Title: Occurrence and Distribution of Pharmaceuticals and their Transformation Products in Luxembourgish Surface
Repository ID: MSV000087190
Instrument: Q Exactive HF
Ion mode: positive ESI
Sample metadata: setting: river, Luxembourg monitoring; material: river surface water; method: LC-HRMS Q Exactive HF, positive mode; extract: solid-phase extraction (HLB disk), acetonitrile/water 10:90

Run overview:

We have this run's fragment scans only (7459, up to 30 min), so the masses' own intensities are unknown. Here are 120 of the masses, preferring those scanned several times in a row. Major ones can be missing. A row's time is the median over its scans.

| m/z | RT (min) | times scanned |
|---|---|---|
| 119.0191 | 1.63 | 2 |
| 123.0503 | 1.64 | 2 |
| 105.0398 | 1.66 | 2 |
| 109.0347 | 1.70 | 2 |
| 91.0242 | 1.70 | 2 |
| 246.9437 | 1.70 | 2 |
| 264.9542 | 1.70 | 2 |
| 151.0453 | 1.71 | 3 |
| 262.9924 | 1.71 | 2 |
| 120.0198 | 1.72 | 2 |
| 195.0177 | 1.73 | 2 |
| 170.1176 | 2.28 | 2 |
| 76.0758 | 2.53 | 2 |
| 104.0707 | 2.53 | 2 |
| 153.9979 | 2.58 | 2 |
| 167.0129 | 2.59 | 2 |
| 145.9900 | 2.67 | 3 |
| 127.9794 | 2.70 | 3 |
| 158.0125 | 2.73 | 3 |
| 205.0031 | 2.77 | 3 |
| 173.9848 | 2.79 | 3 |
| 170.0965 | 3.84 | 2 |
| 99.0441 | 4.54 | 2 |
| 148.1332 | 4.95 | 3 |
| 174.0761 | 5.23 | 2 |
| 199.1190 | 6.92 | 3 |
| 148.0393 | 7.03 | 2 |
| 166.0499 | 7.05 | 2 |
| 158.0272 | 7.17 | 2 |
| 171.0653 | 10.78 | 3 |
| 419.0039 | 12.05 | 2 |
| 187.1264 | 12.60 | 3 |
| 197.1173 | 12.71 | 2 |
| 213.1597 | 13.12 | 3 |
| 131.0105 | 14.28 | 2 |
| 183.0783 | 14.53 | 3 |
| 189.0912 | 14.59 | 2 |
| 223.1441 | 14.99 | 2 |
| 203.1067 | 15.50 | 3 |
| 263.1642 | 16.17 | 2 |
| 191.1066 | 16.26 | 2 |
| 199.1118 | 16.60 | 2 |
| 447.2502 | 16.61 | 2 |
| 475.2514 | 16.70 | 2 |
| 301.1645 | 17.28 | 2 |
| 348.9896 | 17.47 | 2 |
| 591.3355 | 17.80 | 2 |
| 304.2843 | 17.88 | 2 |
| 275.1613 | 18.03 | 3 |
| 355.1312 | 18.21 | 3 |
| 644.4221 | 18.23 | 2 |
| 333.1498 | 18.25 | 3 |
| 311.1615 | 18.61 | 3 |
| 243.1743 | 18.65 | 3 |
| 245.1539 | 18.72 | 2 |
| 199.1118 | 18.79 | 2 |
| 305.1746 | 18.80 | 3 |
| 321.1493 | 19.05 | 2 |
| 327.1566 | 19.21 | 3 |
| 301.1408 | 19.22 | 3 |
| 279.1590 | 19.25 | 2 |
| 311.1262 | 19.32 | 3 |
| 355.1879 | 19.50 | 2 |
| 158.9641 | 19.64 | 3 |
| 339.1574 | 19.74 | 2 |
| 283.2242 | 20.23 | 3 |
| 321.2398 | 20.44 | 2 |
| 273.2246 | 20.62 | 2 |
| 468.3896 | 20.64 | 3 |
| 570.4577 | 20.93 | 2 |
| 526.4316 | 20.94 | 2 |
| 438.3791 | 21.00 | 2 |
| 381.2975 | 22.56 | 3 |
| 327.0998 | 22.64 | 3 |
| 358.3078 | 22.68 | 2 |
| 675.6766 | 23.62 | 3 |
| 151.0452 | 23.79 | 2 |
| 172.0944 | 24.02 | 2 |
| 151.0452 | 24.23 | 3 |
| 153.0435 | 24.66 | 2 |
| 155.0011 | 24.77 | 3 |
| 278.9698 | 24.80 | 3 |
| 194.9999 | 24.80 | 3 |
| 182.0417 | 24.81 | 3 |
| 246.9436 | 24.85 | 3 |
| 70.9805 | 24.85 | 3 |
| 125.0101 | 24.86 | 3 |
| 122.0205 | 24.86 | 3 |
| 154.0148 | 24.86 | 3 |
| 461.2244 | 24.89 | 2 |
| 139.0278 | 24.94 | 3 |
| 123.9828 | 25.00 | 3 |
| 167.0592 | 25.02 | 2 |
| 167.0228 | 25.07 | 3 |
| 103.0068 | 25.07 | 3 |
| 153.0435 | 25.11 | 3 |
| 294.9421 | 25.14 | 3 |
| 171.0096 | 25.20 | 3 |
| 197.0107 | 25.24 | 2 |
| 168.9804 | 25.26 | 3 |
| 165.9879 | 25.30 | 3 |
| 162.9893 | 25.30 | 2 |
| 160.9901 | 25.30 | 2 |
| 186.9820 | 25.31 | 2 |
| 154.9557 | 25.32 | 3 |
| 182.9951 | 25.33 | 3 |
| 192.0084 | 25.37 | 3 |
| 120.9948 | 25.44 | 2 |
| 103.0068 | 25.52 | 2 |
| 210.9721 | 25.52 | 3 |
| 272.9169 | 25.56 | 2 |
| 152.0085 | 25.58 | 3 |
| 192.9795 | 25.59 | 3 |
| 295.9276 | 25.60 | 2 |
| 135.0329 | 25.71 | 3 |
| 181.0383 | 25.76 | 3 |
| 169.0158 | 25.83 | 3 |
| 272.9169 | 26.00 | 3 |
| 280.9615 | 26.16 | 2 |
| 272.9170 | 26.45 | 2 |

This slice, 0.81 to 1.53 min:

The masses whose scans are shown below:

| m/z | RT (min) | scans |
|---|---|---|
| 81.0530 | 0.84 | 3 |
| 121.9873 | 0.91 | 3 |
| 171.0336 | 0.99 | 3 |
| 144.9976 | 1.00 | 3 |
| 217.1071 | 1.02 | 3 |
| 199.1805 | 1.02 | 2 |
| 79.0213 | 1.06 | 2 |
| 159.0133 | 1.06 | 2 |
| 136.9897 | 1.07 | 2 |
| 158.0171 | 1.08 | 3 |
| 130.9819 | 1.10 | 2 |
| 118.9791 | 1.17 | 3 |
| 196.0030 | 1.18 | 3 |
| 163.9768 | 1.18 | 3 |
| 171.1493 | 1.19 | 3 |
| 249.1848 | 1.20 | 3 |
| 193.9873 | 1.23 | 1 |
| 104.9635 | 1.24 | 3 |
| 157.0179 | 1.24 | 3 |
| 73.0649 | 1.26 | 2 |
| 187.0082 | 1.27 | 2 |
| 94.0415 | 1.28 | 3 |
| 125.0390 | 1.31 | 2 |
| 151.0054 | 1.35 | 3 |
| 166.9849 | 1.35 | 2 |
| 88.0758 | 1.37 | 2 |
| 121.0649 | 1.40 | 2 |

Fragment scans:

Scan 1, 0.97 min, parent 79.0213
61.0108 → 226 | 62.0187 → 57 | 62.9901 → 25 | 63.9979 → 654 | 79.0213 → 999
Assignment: Neutral losses: H2O to 61.0108. Best structure, with high confidence: Dimethyl sulfoxide, C[S+](C)[O-] (C2H6OS, [M+H]+).
Chance of each structure for C2H6OS [M+H]+:
  Dimethyl sulfoxide, C[S+](C)[O-], p=90%
  not listed, p=10%

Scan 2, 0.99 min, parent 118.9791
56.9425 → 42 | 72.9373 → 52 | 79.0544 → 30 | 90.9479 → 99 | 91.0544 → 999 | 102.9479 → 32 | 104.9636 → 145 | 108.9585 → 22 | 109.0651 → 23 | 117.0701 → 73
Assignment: No formula scored well. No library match.

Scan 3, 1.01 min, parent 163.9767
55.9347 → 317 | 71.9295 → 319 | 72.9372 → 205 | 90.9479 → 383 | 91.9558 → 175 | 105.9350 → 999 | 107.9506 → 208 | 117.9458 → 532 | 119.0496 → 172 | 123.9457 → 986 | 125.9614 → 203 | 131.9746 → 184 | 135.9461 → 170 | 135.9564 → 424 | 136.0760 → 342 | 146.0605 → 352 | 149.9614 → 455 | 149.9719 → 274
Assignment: Reads as inorganic or metal-containing ion.

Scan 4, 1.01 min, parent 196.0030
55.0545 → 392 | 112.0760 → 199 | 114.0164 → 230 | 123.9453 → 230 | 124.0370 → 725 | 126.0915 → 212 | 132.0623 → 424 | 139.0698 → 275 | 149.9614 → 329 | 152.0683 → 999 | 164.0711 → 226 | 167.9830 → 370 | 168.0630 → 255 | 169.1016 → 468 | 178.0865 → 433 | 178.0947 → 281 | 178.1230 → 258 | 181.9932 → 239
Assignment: Likely iron adduct ion: FeC4H12O5+. A better scan would help confirm this.

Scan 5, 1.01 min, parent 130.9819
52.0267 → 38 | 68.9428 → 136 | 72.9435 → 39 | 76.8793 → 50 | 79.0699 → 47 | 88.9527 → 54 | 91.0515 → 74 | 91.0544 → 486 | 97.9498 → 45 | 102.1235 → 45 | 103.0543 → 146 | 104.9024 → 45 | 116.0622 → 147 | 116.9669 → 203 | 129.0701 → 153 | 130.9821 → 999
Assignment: No formula scored well. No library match.

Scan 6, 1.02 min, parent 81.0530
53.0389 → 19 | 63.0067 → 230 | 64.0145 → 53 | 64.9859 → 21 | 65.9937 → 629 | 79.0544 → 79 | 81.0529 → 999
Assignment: Best ion formula, uncertain: C5H6N+. What was isolated is the M+1 isotope of that ion.

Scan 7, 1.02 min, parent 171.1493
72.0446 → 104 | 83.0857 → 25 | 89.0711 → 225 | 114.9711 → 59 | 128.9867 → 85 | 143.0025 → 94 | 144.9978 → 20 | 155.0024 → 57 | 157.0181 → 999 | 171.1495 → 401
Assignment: Best ion formula, uncertain: C9H19N2O+. Some main peaks are unassigned, so the spectrum may be mixed.

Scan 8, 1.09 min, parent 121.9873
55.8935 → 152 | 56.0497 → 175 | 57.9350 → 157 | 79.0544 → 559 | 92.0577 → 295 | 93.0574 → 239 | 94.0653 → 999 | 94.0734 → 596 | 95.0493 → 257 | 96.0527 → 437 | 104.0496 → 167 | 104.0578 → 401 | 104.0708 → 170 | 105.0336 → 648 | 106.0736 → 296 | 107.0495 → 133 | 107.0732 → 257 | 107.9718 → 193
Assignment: No formula scored well. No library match.

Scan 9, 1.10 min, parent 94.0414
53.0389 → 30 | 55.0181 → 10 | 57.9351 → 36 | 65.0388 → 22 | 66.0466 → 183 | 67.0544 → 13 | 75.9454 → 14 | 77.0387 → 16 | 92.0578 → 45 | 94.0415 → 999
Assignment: Neutral losses: CO to 66.0466. Small ions: 77.0387 C6H5+, 65.0388 C5H5+, 55.0181 C3H3O+, 53.0389 C4H5+. No formula scored well. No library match.

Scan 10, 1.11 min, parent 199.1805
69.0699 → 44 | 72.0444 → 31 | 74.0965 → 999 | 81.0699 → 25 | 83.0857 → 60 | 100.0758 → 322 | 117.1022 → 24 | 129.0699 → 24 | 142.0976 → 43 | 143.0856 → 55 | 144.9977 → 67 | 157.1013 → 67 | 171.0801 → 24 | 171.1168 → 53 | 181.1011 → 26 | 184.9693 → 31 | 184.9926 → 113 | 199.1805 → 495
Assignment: Tentatively 3-cyclohexyl-1,1-diethylurea, CCN(CC)C(=O)NC1CCCCC1 or a related isomer (C11H22N2O, [M+H]+). Class: Organic carbonic acids and derivatives.
Chance of each structure for C11H22N2O [M+H]+:
  3-cyclohexyl-1,1-diethylurea, CCN(CC)C(=O)NC1CCCCC1, p=28%
  not listed, p=72%

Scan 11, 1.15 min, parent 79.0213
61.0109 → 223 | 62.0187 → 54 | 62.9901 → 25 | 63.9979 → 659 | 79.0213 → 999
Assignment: Neutral losses: H2O to 61.0109. Best structure, with high confidence: Dimethyl sulfoxide, C[S+](C)[O-] (C2H6OS, [M+H]+).
Chance of each structure for C2H6OS [M+H]+:
  Dimethyl sulfoxide, C[S+](C)[O-], p=90%
  not listed, p=10%

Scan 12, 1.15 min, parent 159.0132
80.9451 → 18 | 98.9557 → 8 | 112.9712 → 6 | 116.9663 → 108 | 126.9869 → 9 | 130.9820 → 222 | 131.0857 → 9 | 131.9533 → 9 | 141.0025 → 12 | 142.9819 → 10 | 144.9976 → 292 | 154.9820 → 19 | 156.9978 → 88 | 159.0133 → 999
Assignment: Reads as inorganic or metal-containing ion. A better scan would help confirm this.

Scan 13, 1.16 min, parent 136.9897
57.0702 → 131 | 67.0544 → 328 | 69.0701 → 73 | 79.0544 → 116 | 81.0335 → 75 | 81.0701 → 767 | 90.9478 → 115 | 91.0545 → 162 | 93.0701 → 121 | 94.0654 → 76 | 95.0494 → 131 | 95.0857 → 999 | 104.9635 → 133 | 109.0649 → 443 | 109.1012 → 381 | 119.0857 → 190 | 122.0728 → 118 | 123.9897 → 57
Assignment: Neutral losses: CH4O to 104.9635, C2H6O to 90.9478. No formula scored well. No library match.

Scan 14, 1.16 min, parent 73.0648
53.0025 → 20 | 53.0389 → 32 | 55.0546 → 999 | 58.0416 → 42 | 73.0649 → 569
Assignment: Neutral losses: H2O to 55.0546. C4H9O+; most likely C4H8O as [M+H]+. No structure assigned.
Chance of each structure for C4H8O [M+H]+:
  Butanone, CCC(C)=O, p=47%
  2-methylpropanal, CC(C)C=O, p=11%
  not listed, p=42%

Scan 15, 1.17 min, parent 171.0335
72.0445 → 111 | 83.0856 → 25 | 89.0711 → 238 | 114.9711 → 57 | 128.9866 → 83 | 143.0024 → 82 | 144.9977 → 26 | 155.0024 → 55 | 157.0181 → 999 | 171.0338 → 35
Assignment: Likely calcium adduct ion: CaC7H10NNa+.

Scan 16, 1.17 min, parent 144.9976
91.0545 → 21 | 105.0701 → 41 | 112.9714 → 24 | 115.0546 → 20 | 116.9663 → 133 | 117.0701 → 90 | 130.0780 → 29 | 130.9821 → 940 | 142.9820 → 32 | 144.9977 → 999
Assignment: Reads as inorganic or metal-containing ion.

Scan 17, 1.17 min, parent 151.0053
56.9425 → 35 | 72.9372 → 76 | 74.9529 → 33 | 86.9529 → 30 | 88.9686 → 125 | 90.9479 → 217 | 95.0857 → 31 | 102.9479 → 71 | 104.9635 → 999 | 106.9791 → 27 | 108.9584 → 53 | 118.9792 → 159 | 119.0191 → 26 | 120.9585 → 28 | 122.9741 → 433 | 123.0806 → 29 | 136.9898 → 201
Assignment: Reads as inorganic or metal-containing ion.

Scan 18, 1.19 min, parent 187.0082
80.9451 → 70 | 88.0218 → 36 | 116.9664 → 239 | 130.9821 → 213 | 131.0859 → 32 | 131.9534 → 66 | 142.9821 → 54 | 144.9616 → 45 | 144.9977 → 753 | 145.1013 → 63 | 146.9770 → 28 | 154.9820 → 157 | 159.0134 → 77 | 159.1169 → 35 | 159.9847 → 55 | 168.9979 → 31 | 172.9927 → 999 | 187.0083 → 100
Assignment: Neutral losses: CH4O to 154.9820, C2H2O to 144.9977. No formula scored well. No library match.

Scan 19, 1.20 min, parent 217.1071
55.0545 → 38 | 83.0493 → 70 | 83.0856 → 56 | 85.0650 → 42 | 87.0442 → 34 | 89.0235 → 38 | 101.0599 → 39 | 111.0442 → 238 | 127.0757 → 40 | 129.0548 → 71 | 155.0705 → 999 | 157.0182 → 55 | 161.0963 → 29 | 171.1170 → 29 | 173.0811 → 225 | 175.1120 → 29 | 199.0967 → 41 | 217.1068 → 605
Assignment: Assigned ions: 173.0811 C8H13O4+, 155.0705 C8H11O3+, 111.0442 C6H7O2+. Tentatively Lactone G (AA-DEG), O=C1CCCCC(=O)OCCOCCO1 or a related isomer (C10H16O5, [M+H]+).
Chance of each structure for C10H16O5 [M+H]+:
  Lactone G (AA-DEG), O=C1CCCCC(=O)OCCOCCO1, p=46%
  not listed, p=54%

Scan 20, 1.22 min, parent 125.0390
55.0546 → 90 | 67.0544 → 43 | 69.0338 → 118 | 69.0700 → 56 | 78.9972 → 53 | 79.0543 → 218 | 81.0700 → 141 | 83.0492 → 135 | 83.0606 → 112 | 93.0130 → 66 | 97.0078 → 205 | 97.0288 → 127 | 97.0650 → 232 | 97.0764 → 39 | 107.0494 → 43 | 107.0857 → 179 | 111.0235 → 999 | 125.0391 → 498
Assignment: Neutral losses: C2H4 to 97.0078. No formula scored well. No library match.

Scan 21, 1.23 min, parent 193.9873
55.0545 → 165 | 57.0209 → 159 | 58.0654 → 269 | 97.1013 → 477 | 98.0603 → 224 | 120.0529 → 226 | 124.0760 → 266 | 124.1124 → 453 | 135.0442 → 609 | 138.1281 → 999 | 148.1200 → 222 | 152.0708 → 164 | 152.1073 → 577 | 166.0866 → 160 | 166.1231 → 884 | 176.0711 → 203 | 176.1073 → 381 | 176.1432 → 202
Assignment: No formula scored well. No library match.

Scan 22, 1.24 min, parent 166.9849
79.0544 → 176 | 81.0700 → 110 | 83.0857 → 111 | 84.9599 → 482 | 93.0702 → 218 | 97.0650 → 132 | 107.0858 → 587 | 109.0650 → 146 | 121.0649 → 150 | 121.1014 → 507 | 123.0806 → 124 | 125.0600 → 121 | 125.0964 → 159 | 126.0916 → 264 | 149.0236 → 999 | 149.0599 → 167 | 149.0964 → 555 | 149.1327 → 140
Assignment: No formula scored well. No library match.

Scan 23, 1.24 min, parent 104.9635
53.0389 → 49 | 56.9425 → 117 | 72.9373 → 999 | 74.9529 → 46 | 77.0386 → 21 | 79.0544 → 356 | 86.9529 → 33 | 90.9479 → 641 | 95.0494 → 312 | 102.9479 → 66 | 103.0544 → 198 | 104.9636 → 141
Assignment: Likely iron adduct ion: FeCH5O2+.

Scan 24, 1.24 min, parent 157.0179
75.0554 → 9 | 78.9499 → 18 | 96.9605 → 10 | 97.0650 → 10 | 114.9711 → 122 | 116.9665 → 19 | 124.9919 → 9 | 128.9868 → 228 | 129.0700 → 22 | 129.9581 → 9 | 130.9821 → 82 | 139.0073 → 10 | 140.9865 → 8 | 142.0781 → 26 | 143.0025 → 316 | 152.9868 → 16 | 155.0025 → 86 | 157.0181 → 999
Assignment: Neutral losses: C2H4 to 128.9868, C3H6 to 114.9711. No formula scored well. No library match.

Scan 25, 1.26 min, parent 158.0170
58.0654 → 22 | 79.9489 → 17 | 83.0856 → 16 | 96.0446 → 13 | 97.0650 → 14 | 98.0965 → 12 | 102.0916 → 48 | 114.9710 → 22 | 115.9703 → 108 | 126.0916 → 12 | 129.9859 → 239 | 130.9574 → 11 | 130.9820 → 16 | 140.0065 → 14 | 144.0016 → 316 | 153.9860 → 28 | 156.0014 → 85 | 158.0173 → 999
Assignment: Reads as metal adduct ion.

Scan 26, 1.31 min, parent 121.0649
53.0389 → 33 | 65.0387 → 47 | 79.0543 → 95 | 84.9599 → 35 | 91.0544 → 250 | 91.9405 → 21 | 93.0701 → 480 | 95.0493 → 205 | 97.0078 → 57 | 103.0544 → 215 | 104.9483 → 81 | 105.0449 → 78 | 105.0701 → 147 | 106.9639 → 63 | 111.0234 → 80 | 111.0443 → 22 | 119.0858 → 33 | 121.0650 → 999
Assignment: Assigned product ions: 103.0544 C8H7+, 93.0701 C7H9+, 91.0544 C7H7+. The ion is C8H9O+.

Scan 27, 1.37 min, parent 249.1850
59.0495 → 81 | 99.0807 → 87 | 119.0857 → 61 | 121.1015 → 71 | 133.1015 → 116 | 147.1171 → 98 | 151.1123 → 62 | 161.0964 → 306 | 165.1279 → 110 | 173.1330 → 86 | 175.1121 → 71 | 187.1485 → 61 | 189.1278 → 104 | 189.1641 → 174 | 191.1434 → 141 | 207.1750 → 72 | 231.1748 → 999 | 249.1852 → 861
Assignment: Peaks explained: 231.1748 C16H23O+, 191.1434 C13H19O+, 189.1641 C14H21+, 161.0964 C11H13O+. C16H25O2+; most likely C16H24O2 as [M+H]+. No structure assigned.

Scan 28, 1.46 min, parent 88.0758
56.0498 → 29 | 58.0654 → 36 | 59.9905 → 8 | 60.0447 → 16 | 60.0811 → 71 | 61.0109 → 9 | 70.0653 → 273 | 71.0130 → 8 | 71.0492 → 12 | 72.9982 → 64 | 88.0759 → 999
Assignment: C4H10NO+; most likely C4H9NO as [M+H]+. No structure assigned.
Chance of each structure for C4H9NO [M+H]+:
  2-(1-Aziridinyl)ethanol, OCCN1CC1, p=16%
  butanal oxime, CCCC=NO, p=3%
  N-propylformamide, CCCNC=O, p=3%
  not listed, p=78%

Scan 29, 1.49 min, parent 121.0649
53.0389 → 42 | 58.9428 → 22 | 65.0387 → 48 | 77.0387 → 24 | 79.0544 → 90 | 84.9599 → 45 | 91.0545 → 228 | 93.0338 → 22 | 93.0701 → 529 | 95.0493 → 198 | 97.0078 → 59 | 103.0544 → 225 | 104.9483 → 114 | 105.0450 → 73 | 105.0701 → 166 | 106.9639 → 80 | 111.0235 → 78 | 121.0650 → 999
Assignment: Assigned product ions: 93.0701 C7H9+, 91.0545 C7H7+. The ion is C8H9O+.

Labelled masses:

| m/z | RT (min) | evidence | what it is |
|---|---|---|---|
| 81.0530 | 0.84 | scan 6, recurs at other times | perhaps an isotope peak of C5H6N+ (perhaps background, or a peak's tail) |
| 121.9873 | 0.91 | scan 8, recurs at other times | unlabelled (perhaps background, or a peak's tail) |
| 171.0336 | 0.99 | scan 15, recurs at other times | probably a calcium adduct ion (perhaps background, or a peak's tail) |
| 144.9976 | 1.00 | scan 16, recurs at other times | probably an inorganic or metal-containing ion (perhaps background, or a peak's tail) |
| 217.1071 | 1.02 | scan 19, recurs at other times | tentatively Lactone G (AA-DEG) or an isomer, C10H16O5 [M+H]+, usually a lab contaminant (perhaps background, or a peak's tail) |
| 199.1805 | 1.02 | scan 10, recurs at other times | tentatively 3-cyclohexyl-1,1-diethylurea or an isomer, C11H22N2O [M+H]+ (perhaps background, or a peak's tail) |
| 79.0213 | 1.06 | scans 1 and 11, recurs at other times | Dimethyl sulfoxide, C2H6OS [M+H]+, usually a lab contaminant (perhaps background, or a peak's tail) |
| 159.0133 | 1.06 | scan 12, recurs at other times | probably an inorganic or metal-containing ion (perhaps background, or a peak's tail) |
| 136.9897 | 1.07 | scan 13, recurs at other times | unlabelled (perhaps background, or a peak's tail) |
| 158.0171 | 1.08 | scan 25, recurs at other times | probably a metal adduct ion (perhaps background, or a peak's tail) |
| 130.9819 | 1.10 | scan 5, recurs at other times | unlabelled (perhaps background, or a peak's tail) |
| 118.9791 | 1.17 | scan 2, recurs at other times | unlabelled (perhaps background, or a peak's tail) |
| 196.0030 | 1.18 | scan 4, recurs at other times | probably an iron adduct ion (perhaps background, or a peak's tail) |
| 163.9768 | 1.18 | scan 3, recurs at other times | probably an inorganic or metal-containing ion (perhaps background, or a peak's tail) |
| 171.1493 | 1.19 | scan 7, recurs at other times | tentatively C9H19N2O+ (the spectrum may be mixed) (perhaps background, or a peak's tail) |
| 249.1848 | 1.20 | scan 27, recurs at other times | probably C16H24O2 [M+H]+ (perhaps background, or a peak's tail) |
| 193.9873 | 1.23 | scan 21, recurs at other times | unlabelled (perhaps background, or a peak's tail) |
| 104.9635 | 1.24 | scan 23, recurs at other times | probably an iron adduct ion (perhaps background, or a peak's tail) |
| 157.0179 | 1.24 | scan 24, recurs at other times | unlabelled (perhaps background, or a peak's tail) |
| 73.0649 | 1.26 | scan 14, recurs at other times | probably C4H8O [M+H]+ (perhaps background, or a peak's tail) |
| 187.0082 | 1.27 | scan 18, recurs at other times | unlabelled (perhaps background, or a peak's tail) |
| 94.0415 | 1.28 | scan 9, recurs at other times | unlabelled (perhaps background, or a peak's tail) |
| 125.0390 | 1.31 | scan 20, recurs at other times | unlabelled (perhaps background, or a peak's tail) |
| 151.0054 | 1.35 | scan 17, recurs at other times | probably an inorganic or metal-containing ion (perhaps background, or a peak's tail) |
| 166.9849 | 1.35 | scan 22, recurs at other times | unlabelled (perhaps background, or a peak's tail) |
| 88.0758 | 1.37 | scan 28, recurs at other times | probably C4H9NO [M+H]+ (perhaps background, or a peak's tail) |
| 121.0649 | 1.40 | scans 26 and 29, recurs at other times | C8H9O+ (perhaps background, or a peak's tail) |